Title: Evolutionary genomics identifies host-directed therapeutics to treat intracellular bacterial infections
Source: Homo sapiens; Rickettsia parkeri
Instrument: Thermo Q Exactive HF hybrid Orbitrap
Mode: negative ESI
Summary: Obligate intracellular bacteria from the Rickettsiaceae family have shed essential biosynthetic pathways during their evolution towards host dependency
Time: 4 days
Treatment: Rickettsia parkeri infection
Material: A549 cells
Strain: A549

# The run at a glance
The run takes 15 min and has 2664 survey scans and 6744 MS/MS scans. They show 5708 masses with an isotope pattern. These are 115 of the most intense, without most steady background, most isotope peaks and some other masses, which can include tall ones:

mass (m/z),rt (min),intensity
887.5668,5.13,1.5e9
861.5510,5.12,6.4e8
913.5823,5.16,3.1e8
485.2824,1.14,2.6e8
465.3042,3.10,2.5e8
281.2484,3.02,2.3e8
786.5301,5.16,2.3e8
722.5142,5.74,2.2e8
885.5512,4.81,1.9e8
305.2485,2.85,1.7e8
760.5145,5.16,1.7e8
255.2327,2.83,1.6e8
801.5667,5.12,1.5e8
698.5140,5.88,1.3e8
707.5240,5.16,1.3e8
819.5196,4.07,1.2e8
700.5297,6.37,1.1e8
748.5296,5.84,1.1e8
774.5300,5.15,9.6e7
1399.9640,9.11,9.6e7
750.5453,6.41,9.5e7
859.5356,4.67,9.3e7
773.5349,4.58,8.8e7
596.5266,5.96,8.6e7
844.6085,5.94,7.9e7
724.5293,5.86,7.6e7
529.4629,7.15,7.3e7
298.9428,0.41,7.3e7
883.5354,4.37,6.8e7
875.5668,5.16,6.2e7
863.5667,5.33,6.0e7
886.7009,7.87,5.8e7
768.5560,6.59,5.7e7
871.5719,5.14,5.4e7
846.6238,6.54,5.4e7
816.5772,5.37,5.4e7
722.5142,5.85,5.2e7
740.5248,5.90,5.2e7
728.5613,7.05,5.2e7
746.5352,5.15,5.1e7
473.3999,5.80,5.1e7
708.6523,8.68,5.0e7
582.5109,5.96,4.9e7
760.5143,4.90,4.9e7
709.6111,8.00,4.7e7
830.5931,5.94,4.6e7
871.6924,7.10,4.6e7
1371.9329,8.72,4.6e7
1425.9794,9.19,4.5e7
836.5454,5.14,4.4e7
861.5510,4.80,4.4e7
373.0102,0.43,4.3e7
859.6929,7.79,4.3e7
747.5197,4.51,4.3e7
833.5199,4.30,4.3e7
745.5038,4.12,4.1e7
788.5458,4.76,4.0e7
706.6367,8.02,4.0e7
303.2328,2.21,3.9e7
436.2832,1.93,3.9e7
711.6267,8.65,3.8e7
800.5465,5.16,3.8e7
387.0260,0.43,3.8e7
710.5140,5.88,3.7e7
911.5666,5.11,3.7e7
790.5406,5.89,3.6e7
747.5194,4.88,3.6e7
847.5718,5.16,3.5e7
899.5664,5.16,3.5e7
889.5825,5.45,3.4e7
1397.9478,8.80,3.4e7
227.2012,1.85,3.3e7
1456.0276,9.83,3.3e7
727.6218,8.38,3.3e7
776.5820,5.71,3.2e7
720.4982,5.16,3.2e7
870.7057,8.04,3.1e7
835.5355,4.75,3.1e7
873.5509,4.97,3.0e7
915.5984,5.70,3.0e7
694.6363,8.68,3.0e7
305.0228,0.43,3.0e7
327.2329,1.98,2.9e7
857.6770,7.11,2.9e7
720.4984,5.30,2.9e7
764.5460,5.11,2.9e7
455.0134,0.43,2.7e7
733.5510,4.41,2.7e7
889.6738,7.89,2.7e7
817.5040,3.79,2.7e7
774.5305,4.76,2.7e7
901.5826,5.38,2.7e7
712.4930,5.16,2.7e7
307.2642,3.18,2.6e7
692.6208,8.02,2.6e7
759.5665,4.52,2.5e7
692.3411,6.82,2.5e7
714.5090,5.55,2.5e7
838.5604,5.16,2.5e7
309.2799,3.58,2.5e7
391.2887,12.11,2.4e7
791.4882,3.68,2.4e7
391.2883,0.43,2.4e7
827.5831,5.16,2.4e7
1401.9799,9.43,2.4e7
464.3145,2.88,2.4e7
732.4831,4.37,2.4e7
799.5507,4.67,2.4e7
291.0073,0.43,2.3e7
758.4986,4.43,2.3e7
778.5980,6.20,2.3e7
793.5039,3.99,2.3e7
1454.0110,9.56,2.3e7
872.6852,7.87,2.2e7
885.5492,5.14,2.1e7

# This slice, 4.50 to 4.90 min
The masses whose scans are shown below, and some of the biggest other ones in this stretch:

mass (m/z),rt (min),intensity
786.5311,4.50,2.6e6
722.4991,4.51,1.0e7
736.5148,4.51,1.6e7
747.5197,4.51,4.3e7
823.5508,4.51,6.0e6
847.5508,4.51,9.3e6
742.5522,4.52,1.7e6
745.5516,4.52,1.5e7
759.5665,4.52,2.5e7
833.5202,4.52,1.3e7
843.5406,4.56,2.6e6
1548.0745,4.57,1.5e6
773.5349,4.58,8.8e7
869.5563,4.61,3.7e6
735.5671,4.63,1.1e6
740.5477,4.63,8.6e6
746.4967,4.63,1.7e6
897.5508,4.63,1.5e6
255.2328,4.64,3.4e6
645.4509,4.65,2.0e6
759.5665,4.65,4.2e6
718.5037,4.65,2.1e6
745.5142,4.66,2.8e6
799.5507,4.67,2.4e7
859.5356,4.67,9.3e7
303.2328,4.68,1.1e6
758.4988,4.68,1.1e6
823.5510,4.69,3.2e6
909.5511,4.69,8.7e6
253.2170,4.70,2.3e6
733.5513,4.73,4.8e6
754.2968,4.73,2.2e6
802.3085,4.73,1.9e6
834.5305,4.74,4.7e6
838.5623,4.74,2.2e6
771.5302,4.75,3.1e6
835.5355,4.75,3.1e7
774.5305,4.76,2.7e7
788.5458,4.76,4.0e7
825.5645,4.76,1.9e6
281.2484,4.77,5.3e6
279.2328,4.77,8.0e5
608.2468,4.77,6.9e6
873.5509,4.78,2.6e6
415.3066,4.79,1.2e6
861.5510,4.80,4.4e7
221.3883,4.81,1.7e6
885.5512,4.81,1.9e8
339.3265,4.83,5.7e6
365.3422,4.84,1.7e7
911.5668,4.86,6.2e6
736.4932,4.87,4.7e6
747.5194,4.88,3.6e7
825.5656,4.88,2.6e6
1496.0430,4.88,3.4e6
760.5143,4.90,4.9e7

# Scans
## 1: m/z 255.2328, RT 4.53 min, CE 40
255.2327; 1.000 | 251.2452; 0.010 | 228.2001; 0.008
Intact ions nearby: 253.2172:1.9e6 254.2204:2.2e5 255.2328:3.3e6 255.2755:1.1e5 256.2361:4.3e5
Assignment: Ion formula probably C16H31O2-. This scan alone may not settle the call.

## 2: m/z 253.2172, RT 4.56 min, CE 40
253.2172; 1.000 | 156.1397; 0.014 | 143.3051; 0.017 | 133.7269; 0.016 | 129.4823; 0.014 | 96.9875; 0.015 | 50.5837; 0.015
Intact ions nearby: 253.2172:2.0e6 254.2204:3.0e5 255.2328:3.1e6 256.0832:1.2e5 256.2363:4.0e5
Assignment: Ion formula probably C16H29O2-. This scan alone may not settle the call.

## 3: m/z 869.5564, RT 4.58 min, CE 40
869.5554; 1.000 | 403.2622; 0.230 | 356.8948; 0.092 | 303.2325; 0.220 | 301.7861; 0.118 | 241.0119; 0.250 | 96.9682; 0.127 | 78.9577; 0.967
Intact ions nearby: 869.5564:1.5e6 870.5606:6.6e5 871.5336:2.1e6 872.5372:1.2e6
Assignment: Ion formula probably C47H82O12P-.

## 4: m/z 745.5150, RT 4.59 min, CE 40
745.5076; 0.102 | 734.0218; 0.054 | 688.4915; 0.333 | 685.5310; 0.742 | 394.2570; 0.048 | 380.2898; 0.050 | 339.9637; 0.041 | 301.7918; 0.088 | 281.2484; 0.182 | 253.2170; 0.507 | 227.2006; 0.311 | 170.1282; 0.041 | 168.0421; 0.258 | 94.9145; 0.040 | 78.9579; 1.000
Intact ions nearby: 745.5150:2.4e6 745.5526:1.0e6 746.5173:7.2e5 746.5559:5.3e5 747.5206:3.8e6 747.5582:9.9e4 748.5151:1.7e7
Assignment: Ion formula probably C39H74N2O9P-.

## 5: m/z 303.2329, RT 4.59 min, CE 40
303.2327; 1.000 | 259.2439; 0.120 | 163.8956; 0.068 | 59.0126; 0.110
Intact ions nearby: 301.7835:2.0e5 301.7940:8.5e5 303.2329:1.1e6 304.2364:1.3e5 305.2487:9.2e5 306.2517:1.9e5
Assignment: Ion formula probably C20H31O2-. May be an in-source fragment.

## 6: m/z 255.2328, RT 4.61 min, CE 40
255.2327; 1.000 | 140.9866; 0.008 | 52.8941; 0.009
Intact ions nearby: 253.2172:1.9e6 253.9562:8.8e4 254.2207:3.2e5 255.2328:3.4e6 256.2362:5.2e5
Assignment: Ion formula probably C16H31O2-. This scan alone may not settle the call.

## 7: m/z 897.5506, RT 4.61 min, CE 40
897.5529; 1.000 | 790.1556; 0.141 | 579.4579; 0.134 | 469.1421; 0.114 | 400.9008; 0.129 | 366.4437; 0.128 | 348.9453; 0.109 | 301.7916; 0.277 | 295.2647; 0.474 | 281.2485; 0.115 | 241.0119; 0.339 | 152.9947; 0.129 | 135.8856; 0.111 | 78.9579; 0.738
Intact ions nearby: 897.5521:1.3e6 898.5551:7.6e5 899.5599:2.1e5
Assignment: Ion formula probably C48H82O13P-. This scan alone may not settle the call.

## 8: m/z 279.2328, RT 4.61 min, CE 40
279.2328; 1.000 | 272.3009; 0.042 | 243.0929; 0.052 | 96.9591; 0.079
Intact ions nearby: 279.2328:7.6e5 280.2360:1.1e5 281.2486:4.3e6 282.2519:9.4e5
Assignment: Ion formula probably C18H31O2-. This scan alone may not settle the call.

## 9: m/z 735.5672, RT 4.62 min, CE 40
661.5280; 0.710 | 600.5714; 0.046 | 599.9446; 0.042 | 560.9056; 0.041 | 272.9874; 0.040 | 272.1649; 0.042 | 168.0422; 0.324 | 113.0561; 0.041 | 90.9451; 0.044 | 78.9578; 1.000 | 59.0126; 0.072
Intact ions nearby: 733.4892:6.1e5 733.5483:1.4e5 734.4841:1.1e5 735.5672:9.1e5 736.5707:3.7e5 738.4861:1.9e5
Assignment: The ion is C39H80N2O8P-. Class: Sphingolipids.
Annotated peaks: m/z 661.5280 C36H74N2O6P- (C3H6O2 lost); m/z 272.1649 C17H22NO2-; m/z 168.0422 C4H11NO4P-

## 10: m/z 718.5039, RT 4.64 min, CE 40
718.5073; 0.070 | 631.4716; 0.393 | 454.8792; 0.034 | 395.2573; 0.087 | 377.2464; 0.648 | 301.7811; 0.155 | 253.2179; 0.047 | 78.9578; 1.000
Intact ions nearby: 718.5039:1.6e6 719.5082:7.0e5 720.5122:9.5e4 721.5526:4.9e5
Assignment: The ion is C38H73NO9P-.

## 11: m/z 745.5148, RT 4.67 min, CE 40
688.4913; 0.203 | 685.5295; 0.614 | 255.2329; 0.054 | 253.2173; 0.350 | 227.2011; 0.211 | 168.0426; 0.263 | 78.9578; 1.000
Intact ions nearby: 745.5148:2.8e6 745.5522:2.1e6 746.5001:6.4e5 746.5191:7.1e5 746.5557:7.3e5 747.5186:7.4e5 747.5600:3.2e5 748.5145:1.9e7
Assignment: Ion formula probably C39H74N2O9P-.
Annotated peaks: m/z 688.4913 C37H71NO8P- (C2H3NO lost); m/z 255.2329 C16H31O2-; m/z 253.2173 C16H29O2-; m/z 227.2011 C14H27O2-; m/z 168.0426 C4H11NO4P-

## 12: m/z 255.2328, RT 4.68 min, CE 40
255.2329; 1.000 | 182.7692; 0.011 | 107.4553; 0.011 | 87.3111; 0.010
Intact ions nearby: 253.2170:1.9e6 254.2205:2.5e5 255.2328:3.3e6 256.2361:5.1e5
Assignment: Ion formula probably C16H31O2-. This scan alone may not settle the call.

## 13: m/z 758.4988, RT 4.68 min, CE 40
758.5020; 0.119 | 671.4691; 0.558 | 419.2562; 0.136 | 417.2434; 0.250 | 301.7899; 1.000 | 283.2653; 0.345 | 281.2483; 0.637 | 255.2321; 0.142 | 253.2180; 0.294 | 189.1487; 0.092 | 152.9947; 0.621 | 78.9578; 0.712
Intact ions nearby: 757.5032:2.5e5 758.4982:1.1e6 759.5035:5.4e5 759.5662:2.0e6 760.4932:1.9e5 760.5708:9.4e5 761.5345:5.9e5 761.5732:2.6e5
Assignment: The ion is C40H73NO10P-.

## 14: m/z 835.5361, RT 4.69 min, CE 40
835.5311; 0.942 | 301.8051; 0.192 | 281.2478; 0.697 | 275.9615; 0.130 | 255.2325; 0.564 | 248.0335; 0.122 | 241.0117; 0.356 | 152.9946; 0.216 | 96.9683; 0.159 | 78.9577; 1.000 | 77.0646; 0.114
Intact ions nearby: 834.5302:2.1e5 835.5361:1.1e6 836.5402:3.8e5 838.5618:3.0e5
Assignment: Ion formula probably C46H77NO10P-. What was isolated is the M+1 isotope of that ion.

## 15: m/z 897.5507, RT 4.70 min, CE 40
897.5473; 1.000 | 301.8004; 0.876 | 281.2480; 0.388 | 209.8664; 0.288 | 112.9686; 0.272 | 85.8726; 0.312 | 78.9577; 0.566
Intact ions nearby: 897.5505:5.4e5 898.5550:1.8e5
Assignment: The ion is C48H82O13P-. This scan alone may not settle the call.

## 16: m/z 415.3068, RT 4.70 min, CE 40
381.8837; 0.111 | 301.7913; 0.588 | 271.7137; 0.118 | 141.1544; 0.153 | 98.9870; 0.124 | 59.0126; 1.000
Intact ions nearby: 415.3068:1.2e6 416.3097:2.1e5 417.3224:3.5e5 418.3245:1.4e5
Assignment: Ion formula probably C23H43O6-. This scan alone may not settle the call. Some main peaks are unassigned, so the spectrum may be mixed.

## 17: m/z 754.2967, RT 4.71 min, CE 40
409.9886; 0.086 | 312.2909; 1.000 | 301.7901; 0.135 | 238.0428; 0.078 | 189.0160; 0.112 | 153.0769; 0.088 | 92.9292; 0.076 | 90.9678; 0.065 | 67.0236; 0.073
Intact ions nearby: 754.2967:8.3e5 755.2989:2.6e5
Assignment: No annotation.

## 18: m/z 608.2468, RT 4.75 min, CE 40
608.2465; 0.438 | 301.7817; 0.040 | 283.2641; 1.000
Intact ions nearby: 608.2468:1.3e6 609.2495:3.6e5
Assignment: Tentative formulas, best first: C28H38N3O12-, score 0.32.

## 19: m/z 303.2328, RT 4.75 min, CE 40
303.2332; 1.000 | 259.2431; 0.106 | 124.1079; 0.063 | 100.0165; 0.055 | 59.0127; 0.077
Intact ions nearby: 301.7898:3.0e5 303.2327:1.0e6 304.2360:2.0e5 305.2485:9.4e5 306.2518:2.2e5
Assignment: Ion formula probably C20H31O2-. May be an in-source fragment.

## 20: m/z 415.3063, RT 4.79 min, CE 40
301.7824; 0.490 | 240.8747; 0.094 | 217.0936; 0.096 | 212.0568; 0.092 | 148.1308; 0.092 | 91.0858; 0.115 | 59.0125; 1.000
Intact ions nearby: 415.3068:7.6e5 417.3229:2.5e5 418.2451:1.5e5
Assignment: Ion formula probably C23H43O6-. This scan alone may not settle the call.

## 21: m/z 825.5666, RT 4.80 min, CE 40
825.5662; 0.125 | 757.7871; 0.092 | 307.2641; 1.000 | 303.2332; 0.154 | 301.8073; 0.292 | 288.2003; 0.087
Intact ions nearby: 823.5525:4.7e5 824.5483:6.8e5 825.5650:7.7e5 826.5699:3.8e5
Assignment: Ion formula probably C46H82O10P-.
Annotated peaks: m/z 825.5662 C46H82O10P- (precursor); m/z 307.2641 C20H35O2-; m/z 303.2332 C20H31O2-

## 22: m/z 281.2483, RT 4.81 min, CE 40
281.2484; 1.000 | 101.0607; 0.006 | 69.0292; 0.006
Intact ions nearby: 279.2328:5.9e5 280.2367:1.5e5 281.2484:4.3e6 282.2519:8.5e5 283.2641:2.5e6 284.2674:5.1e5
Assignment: Ion formula probably C18H33O2-. This scan alone may not settle the call.
Annotated peaks: m/z 281.2484 C18H33O2- (precursor); m/z 101.0607 C5H9O2-

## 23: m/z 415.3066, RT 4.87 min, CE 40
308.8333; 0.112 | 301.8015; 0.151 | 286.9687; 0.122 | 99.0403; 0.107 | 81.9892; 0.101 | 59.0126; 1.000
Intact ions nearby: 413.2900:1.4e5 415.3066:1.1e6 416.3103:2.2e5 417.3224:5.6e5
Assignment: Ion formula probably C23H43O6-. This scan alone may not settle the call.

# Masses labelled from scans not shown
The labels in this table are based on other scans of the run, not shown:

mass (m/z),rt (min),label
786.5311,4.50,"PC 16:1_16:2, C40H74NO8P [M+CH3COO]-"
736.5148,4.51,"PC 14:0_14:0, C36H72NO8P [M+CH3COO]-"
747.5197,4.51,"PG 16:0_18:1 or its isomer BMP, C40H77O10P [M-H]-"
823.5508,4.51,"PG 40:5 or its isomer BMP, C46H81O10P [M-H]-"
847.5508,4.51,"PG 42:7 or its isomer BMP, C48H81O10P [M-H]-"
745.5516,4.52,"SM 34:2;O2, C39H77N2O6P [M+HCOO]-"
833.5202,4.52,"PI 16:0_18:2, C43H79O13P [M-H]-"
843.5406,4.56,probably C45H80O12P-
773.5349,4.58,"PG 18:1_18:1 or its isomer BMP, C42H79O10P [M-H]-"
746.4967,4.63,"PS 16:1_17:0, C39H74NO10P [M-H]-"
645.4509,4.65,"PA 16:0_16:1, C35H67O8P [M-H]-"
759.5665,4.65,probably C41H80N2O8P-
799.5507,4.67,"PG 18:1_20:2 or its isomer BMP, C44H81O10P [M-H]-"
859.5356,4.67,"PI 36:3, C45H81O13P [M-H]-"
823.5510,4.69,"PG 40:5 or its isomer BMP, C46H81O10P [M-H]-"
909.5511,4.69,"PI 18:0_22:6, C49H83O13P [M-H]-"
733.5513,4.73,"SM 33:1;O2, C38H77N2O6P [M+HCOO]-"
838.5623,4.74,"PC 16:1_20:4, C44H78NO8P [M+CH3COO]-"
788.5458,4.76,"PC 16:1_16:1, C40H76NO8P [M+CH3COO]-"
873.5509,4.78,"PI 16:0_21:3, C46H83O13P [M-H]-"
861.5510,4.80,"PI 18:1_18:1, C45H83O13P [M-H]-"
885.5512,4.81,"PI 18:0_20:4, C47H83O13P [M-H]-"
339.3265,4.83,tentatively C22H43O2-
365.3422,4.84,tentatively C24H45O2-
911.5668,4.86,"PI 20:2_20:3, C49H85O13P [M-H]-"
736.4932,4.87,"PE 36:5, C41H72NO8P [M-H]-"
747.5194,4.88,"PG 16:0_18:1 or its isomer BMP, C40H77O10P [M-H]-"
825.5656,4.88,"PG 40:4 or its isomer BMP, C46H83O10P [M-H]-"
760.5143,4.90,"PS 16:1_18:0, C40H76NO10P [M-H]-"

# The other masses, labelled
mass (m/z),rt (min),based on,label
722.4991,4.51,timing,probably [M+HCOO]- of the molecule that gives 736.5148 (PC 14:0_14:0)
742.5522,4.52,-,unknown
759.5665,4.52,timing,probably [M+CH3COO]- of the molecule that gives 745.5516 (SM 34:2;O2)
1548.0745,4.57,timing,probably [2M-H]- of the molecule that gives 773.5349 (PG 18:1_18:1 or its isomer BMP)
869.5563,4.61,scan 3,tentatively C47H82O12P-
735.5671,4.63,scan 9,C39H80N2O8P-
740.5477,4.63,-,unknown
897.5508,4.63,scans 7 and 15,tentatively C48H82O13P-
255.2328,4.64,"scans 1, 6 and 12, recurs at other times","tentatively C16H31O2- (perhaps background, or a peak's tail)"
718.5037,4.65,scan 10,probably C38H73NO9P-
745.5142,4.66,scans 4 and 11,tentatively C39H74N2O9P-
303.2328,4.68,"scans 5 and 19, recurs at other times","tentatively C20H31O2- (perhaps background, or a peak's tail)"
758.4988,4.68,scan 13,probably C40H73NO10P-
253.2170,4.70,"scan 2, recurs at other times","tentatively C16H29O2- (perhaps background, or a peak's tail)"
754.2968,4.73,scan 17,unknown
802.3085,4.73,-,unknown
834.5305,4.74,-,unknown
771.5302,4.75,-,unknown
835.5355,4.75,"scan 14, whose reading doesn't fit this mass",unknown
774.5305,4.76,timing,probably [M+HCOO]- of the molecule that gives 788.5458 (PC 16:1_16:1)
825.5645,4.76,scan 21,tentatively C46H82O10P-
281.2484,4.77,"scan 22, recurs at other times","tentatively C18H33O2- (perhaps background, or a peak's tail)"
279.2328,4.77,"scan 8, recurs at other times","tentatively C18H31O2- (perhaps background, or a peak's tail)"
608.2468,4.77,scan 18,unknown
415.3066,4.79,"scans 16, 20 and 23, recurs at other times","tentatively C23H43O6- (the spectrum may be mixed) (perhaps background, or a peak's tail)"
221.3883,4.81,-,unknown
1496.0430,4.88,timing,probably [2M-H]- of the molecule that gives 747.5194 (PG 16:0_18:1 or its isomer BMP)

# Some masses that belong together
- At 4.51 min, 2 masses probably come from one molecule, PC 14:0_14:0 (C36H72NO8P): 736.5148 [M+CH3COO]- and 722.4991 [M+HCOO]-.
- At 4.52 min, 2 masses probably come from one molecule, SM 34:2;O2 (C39H77N2O6P): 745.5516 [M+HCOO]- and 759.5665 [M+CH3COO]-.
- At 4.58 min, 2 masses probably come from one molecule, PG 18:1_18:1 or its isomer BMP (C42H79O10P): 773.5349 [M-H]- and 1548.0745 [2M-H]-.
- At 4.76 min, 2 masses probably come from one molecule, PC 16:1_16:1 (C40H76NO8P): 788.5458 [M+CH3COO]- and 774.5305 [M+HCOO]-.
- At 4.88 min, 2 masses probably come from one molecule, PG 16:0_18:1 or its isomer BMP (C40H77O10P): 747.5194 [M-H]- and 1496.0430 [2M-H]-.